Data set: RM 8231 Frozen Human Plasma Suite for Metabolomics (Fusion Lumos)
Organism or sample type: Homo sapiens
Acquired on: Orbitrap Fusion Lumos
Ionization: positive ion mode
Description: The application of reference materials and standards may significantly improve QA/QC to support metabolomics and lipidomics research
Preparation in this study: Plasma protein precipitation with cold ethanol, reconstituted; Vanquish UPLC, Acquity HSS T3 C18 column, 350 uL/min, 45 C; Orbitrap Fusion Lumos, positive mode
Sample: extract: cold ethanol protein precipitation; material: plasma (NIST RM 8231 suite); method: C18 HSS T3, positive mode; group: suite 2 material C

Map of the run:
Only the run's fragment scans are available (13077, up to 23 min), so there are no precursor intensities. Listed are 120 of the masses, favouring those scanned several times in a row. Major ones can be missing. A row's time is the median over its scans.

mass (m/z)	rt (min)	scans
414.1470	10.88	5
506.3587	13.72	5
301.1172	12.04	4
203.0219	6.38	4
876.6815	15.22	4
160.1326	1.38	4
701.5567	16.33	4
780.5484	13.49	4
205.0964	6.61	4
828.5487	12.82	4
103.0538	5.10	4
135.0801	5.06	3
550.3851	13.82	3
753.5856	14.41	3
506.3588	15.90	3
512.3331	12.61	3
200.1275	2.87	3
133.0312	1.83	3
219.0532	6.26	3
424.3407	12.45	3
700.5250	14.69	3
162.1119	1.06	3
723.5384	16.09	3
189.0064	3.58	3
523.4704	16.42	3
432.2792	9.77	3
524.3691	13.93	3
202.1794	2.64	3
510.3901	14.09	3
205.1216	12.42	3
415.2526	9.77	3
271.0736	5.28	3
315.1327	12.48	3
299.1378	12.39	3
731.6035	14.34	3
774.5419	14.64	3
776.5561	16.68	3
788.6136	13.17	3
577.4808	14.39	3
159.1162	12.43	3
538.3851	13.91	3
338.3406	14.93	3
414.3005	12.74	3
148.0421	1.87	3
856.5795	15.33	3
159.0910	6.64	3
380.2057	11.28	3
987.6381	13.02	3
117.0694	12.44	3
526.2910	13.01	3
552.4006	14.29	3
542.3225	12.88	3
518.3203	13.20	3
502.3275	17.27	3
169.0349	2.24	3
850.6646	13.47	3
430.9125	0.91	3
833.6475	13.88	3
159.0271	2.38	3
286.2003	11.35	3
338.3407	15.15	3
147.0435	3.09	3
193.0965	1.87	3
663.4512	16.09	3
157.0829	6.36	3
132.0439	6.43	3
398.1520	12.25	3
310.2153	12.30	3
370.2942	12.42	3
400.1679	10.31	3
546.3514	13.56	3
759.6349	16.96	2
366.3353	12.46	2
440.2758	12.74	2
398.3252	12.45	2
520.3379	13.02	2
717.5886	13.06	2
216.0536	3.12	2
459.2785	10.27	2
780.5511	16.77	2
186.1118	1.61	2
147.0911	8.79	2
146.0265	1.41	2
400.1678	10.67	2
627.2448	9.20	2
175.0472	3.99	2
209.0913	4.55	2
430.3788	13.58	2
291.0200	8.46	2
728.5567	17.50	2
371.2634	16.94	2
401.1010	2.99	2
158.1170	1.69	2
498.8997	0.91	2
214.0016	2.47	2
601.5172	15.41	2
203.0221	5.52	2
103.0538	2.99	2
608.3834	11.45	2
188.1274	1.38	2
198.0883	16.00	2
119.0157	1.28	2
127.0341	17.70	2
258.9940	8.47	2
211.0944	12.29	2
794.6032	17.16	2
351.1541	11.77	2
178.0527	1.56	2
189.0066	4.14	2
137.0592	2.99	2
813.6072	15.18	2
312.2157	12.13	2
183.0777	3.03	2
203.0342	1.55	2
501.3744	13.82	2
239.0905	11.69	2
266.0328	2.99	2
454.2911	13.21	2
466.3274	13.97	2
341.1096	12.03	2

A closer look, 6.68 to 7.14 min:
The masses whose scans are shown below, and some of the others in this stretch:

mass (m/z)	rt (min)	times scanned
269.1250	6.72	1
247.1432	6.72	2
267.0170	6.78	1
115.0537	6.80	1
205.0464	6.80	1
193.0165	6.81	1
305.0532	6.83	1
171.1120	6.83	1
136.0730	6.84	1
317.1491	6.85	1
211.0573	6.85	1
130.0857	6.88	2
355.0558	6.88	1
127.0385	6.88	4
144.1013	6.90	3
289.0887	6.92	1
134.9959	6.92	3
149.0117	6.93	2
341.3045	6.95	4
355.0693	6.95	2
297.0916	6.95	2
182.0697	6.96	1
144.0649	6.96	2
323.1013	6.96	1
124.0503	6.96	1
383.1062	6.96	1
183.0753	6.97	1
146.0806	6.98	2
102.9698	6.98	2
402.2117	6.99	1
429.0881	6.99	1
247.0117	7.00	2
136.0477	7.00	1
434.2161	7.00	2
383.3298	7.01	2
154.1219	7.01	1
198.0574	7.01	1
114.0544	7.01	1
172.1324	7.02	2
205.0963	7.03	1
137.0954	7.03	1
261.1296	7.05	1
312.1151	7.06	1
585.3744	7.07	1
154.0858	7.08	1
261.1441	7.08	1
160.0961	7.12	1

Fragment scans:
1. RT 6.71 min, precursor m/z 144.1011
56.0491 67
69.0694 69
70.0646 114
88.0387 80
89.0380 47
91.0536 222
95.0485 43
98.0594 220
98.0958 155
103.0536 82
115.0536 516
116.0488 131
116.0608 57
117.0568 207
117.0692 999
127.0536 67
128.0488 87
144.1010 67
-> Composition C7H14NO2+; not identified further. This scan alone may not settle the call.

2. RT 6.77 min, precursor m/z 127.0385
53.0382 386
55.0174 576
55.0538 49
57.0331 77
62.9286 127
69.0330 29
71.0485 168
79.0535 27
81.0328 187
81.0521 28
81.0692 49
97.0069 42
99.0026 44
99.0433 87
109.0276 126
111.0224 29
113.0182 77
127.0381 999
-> Composition C6H7O3+; not identified further.
Peak assignments:
- 53.0382 C4H5+ loss of C2H2O3
- 55.0174 C3H3O+ loss of C3H4O2
- 55.0538 C4H7+ loss of C2O3
- 57.0331 C3H5O+ loss of C3H2O2
- 69.0330 C4H5O+ loss of C2H2O2
- 71.0485 C4H7O+ loss of C2O2
- 81.0328 C5H5O+ loss of CH2O2
- 99.0433 C5H7O2+ loss of CO
- 109.0276 C6H5O2+ loss of H2O
- 127.0381 C6H7O3+ precursor

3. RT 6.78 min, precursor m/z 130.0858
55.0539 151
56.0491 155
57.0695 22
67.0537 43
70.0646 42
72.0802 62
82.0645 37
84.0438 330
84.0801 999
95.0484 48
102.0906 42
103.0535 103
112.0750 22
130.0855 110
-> Composition C6H12NO2+; not identified further.
Peak assignments:
- 55.0539 C4H7+ loss of C2H5NO2
- 56.0491 C3H6N+ loss of C3H6O2
- 67.0537 C5H7+ loss of CH5NO2
- 70.0646 C4H8N+ loss of C2H4O2
- 72.0802 C4H10N+ loss of C2H2O2
- 84.0438 C4H6NO+ loss of C2H6O
- 84.0801 C5H10N+ loss of CH2O2
- 95.0484 C6H7O+ loss of H2O + NH3
- 102.0906 C5H12NO+ loss of CO
- 130.0855 C6H12NO2+ precursor

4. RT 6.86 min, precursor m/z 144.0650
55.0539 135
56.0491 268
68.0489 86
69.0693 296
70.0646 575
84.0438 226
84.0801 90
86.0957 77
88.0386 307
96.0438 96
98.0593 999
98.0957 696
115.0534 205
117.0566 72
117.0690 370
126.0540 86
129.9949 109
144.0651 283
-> Composition C6H10NO3+; not identified further.
Peak assignments:
- 55.0539 C4H7+ loss of C2H3NO3
- 56.0491 C3H6N+ loss of C3H4O3
- 68.0489 C4H6N+ loss of C2H4O3
- 69.0693 C5H9+ loss of CHNO3
- 70.0646 C4H8N+ loss of C2H2O3
- 84.0438 C4H6NO+ loss of C2H4O2
- 88.0386 C3H6NO2+ loss of C3H4O
- 96.0438 C5H6NO+ loss of CH4O2
- 98.0593 C5H8NO+ loss of CH2O2
- 126.0540 C6H8NO2+ loss of H2O
- 144.0651 C6H10NO3+ precursor

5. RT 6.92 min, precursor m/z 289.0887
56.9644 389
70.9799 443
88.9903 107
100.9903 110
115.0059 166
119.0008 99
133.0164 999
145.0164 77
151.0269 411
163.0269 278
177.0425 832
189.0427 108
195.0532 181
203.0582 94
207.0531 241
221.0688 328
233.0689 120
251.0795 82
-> Reads as calcium adduct ion (CaC10H21N2O3S+).

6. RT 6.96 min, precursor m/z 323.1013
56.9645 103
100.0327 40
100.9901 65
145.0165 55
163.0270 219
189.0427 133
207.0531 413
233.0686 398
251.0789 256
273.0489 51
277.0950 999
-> Reads as metal adduct ion.

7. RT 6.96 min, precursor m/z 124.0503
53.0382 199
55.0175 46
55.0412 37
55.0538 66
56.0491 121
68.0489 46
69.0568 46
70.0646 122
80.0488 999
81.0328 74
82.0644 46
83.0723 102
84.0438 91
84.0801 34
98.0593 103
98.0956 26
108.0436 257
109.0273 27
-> Ion C5H6N3O+, likely [M+H]+ of C5H5N3O; structure open.

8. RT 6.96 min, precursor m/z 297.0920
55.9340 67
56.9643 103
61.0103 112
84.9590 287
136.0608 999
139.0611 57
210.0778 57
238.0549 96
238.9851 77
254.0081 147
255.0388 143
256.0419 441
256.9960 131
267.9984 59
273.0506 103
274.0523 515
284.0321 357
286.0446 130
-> Low-mass fragments fit 136.0608 C5H6N5+. Possible markers: 136.0608 (protonated adenine).

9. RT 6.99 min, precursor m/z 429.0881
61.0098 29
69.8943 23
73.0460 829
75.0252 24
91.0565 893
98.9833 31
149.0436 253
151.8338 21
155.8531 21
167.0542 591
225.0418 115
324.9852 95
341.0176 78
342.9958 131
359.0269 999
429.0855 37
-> Reads as siloxane background ion.

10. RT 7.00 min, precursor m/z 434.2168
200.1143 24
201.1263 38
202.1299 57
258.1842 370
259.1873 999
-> Composition C23H32NO7+; not identified further. Much of the strong signal is not assigned to this ion.

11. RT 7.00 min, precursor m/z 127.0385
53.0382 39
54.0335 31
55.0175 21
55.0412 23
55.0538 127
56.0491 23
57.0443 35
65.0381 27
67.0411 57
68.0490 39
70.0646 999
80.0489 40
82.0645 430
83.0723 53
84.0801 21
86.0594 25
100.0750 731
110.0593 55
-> Low-mass fragments fit 55.0538 C4H7+.

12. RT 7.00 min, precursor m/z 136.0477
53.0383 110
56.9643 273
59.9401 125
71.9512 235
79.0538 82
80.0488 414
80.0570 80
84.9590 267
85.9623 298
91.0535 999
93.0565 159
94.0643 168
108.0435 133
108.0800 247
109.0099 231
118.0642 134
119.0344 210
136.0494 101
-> Composition C4H7N3NaO+; not identified further. This ion alone may not settle the call. Much of the strong signal is not assigned to this ion.

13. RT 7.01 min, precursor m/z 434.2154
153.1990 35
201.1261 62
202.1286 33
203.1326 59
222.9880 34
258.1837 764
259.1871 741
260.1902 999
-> Tentative composition C23H32NO7+. Much of the strong signal is not assigned to this ion.

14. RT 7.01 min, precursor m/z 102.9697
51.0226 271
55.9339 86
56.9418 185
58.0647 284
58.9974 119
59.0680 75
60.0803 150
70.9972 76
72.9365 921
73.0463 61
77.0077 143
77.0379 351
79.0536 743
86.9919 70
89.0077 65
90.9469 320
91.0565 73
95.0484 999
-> Not annotated.

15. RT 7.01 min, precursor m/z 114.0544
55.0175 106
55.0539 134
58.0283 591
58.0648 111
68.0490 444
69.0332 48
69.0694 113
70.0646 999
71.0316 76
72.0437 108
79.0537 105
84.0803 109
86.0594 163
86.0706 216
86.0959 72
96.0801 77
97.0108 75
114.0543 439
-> Ion C5H8NO2+, likely [M+H]+ of C5H7NO2; structure open.
Peak assignments:
- 55.0175 C3H3O+ loss of C2H5NO
- 55.0539 C4H7+ loss of CHNO2
- 58.0283 C2H4NO+ loss of C3H4O
- 58.0648 C3H8N+ loss of C2O2
- 68.0490 C4H6N+ loss of CH2O2
- 69.0332 C4H5O+ loss of CH3NO
- 70.0646 C4H8N+ loss of CO2
- 72.0437 C3H6NO+ loss of C2H2O
- 86.0594 C4H8NO+ loss of CO
- 114.0543 C5H8NO2+ precursor
Structure candidates for C5H7NO2 [M+H]+, most likely first:
- 11% N-Methylsuccinimide, CN1C(=O)CCC1=O
- 4% prop-2-ynyl N-methylcarbamate, C#CCOC(=O)NC
- 85% something else

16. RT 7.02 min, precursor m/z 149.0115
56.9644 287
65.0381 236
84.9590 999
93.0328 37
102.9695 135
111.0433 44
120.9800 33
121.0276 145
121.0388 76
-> Reads as calcium adduct ion (CaC3H9O4+). This scan alone may not settle the call.

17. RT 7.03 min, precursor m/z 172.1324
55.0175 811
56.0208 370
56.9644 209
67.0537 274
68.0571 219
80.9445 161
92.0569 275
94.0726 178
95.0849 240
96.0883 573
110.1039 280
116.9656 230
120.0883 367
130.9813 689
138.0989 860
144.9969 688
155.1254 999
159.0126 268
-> Tentative composition C9H18NO2+. Much of the strong signal is not assigned to this ion.

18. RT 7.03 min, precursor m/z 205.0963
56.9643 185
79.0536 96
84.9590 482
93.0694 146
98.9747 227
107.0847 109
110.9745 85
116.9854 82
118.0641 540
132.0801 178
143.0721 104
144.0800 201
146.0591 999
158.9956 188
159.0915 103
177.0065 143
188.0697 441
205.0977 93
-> [M+H]+ of C11H12N2O2; best candidate, uncertain: Tryptophan, NC(Cc1c[nH]c2ccccc12)C(=O)O.
Peak assignments:
- 79.0536 C6H7+
- 93.0694 C7H9+
- 107.0847 C8H11+ loss of C3H2N2O2
- 118.0641 C8H8N+ loss of C3H5NO2
- 132.0801 C9H10N+ loss of C2H3NO2
- 143.0721 C10H9N+•
- 144.0800 C10H10N+ loss of CH3NO2
- 146.0591 C9H8NO+ loss of C2H5NO
- 159.0915 C10H11N2+ loss of CH2O2
- 188.0697 C11H10NO2+ loss of NH3
- 205.0977 C11H13N2O2+ precursor
Structure candidates for C11H12N2O2 [M+H]+, most likely first:
- 58% Tryptophan, NC(Cc1c[nH]c2ccccc12)C(=O)O
- 42% something else

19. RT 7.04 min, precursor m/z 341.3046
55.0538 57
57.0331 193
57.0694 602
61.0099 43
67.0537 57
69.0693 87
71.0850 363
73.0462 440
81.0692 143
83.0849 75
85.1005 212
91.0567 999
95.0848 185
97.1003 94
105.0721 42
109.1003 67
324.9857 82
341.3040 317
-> Composition C21H41O3+; not identified further. Class: Glycerolipids.
Peak assignments:
- 55.0538 C4H7+
- 57.0331 C3H5O+
- 57.0694 C4H9+
- 67.0537 C5H7+
- 69.0693 C5H9+
- 71.0850 C5H11+
- 81.0692 C6H9+
- 83.0849 C6H11+
- 85.1005 C6H13+
- 95.0848 C7H11+
- 97.1003 C7H13+
- 109.1003 C8H13+
- 341.3040 C21H41O3+ precursor

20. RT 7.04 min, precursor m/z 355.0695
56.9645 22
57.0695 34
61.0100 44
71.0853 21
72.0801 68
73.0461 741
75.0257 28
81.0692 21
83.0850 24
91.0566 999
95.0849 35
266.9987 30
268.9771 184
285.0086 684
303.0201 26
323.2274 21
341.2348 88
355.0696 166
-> Reads as siloxane background ion.

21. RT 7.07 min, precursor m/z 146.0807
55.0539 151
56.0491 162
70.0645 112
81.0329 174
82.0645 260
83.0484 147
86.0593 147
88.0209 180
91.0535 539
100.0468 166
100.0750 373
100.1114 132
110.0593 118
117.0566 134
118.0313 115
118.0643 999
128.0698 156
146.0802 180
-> Tentative composition C6H12NO3+.

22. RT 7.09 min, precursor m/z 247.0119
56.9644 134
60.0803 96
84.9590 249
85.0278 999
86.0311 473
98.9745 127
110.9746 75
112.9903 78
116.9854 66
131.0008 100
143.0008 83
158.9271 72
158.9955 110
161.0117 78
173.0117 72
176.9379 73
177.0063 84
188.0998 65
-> Neutral losses: C6H10O5 to 84.9590. Low-mass fragments fit 85.0278 C4H5O2+. Possible markers: 85.0278 (the acylcarnitine marker).

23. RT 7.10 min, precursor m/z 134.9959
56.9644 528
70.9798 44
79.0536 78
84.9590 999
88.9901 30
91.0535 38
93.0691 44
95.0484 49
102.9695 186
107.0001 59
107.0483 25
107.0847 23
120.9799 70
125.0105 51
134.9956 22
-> Reads as calcium adduct ion (CaC2H7O4+).

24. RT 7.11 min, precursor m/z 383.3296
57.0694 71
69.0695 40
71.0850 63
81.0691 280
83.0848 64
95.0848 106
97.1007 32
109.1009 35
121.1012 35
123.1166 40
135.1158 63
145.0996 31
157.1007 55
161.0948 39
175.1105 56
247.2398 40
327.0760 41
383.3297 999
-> Tentatively 3,5-cholestadien-7-one, CC(C)CCCC(C)C1CCC2C3C(=O)C=C4C=CCCC4(C)C3CCC12C or a related isomer (C27H42O, [M+H]+). Class: Steroids and steroid derivatives.
Peak assignments:
- 57.0694 C4H9+
- 69.0695 C5H9+
- 71.0850 C5H11+
- 81.0691 C6H9+
- 83.0848 C6H11+
- 95.0848 C7H11+
- 97.1007 C7H13+
- 109.1009 C8H13+
- 121.1012 C9H13+
- 123.1166 C9H15+
- 135.1158 C10H15+
- 145.0996 C11H13+
- 157.1007 C12H13+
- 161.0948 C11H13O+
- 175.1105 C12H15O+
- 247.2398 C18H31+
- 383.3297 C27H43O+ precursor
Structure candidates for C27H42O [M+H]+, most likely first:
- 41% 3,5-cholestadien-7-one, CC(C)CCCC(C)C1CCC2C3C(=O)C=C4C=CCCC4(C)C3CCC12C
- 20% CC(C)CCCC(C)C1CCC2C3=CC=C4CC(=O)CCC4(C)C3CCC21C
- 6% CC(C)CCCC(C)C1CCC2C3=CC(=O)C4CC=CCC4(C)C3CCC21C
- 33% something else

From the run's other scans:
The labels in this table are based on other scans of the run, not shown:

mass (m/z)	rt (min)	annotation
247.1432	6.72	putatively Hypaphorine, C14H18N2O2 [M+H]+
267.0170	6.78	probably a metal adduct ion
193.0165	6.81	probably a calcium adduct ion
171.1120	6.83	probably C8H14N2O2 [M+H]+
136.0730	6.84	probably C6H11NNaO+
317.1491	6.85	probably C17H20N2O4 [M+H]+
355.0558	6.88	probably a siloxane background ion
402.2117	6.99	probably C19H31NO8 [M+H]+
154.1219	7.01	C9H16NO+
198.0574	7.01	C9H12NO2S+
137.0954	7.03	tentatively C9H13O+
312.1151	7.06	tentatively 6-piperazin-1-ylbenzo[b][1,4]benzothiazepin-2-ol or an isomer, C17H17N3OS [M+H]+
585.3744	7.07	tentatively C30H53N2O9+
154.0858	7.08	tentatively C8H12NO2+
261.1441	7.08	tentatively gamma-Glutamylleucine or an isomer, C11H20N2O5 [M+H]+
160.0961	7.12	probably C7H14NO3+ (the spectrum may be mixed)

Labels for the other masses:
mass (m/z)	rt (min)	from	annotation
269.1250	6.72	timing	probably [M+Na]+ of the molecule that gives 247.1432 (putatively Hypaphorine)
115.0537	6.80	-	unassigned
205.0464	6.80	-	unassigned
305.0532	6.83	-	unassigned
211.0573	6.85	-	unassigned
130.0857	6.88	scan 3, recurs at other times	C6H12NO2+ (perhaps background, or a peak's tail)
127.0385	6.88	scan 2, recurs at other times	C6H7O3+ (perhaps background, or a peak's tail)
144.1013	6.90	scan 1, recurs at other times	probably C7H14NO2+ (perhaps background, or a peak's tail)
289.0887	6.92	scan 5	probably a calcium adduct ion
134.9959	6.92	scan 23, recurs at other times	probably a calcium adduct ion (perhaps background, or a peak's tail)
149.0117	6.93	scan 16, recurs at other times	probably a calcium adduct ion (perhaps background, or a peak's tail)
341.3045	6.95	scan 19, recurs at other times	C21H41O3+ (perhaps background, or a peak's tail)
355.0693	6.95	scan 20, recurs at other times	probably a siloxane background ion (perhaps background, or a peak's tail)
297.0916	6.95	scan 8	unassigned
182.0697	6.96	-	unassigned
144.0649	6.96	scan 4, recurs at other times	C6H10NO3+ (perhaps background, or a peak's tail)
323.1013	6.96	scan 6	probably a metal adduct ion
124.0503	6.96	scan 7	probably C5H5N3O [M+H]+
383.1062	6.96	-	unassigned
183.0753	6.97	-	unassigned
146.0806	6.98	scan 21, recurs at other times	tentatively C6H12NO3+ (perhaps background, or a peak's tail)
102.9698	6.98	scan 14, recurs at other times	unassigned (perhaps background, or a peak's tail)
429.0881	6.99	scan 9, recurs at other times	probably a siloxane background ion (perhaps background, or a peak's tail)
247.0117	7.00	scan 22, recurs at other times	unassigned (perhaps background, or a peak's tail)
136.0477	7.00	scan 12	probably C4H7N3NaO+ (the spectrum may be mixed)
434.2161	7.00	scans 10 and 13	probably C23H32NO7+ (the spectrum may be mixed)
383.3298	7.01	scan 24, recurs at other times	tentatively 3,5-cholestadien-7-one or an isomer, C27H42O [M+H]+ (perhaps background, or a peak's tail)
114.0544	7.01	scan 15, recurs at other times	probably C5H7NO2 [M+H]+ (perhaps background, or a peak's tail)
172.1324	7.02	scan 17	tentatively C9H18NO2+ (the spectrum may be mixed)
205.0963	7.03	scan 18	tentatively Tryptophan, C11H12N2O2 [M+H]+
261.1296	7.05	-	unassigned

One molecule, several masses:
- At 6.72 min, 2 masses probably come from one molecule, putatively Hypaphorine (C14H18N2O2): 247.1432 [M+H]+ and 269.1250 [M+Na]+.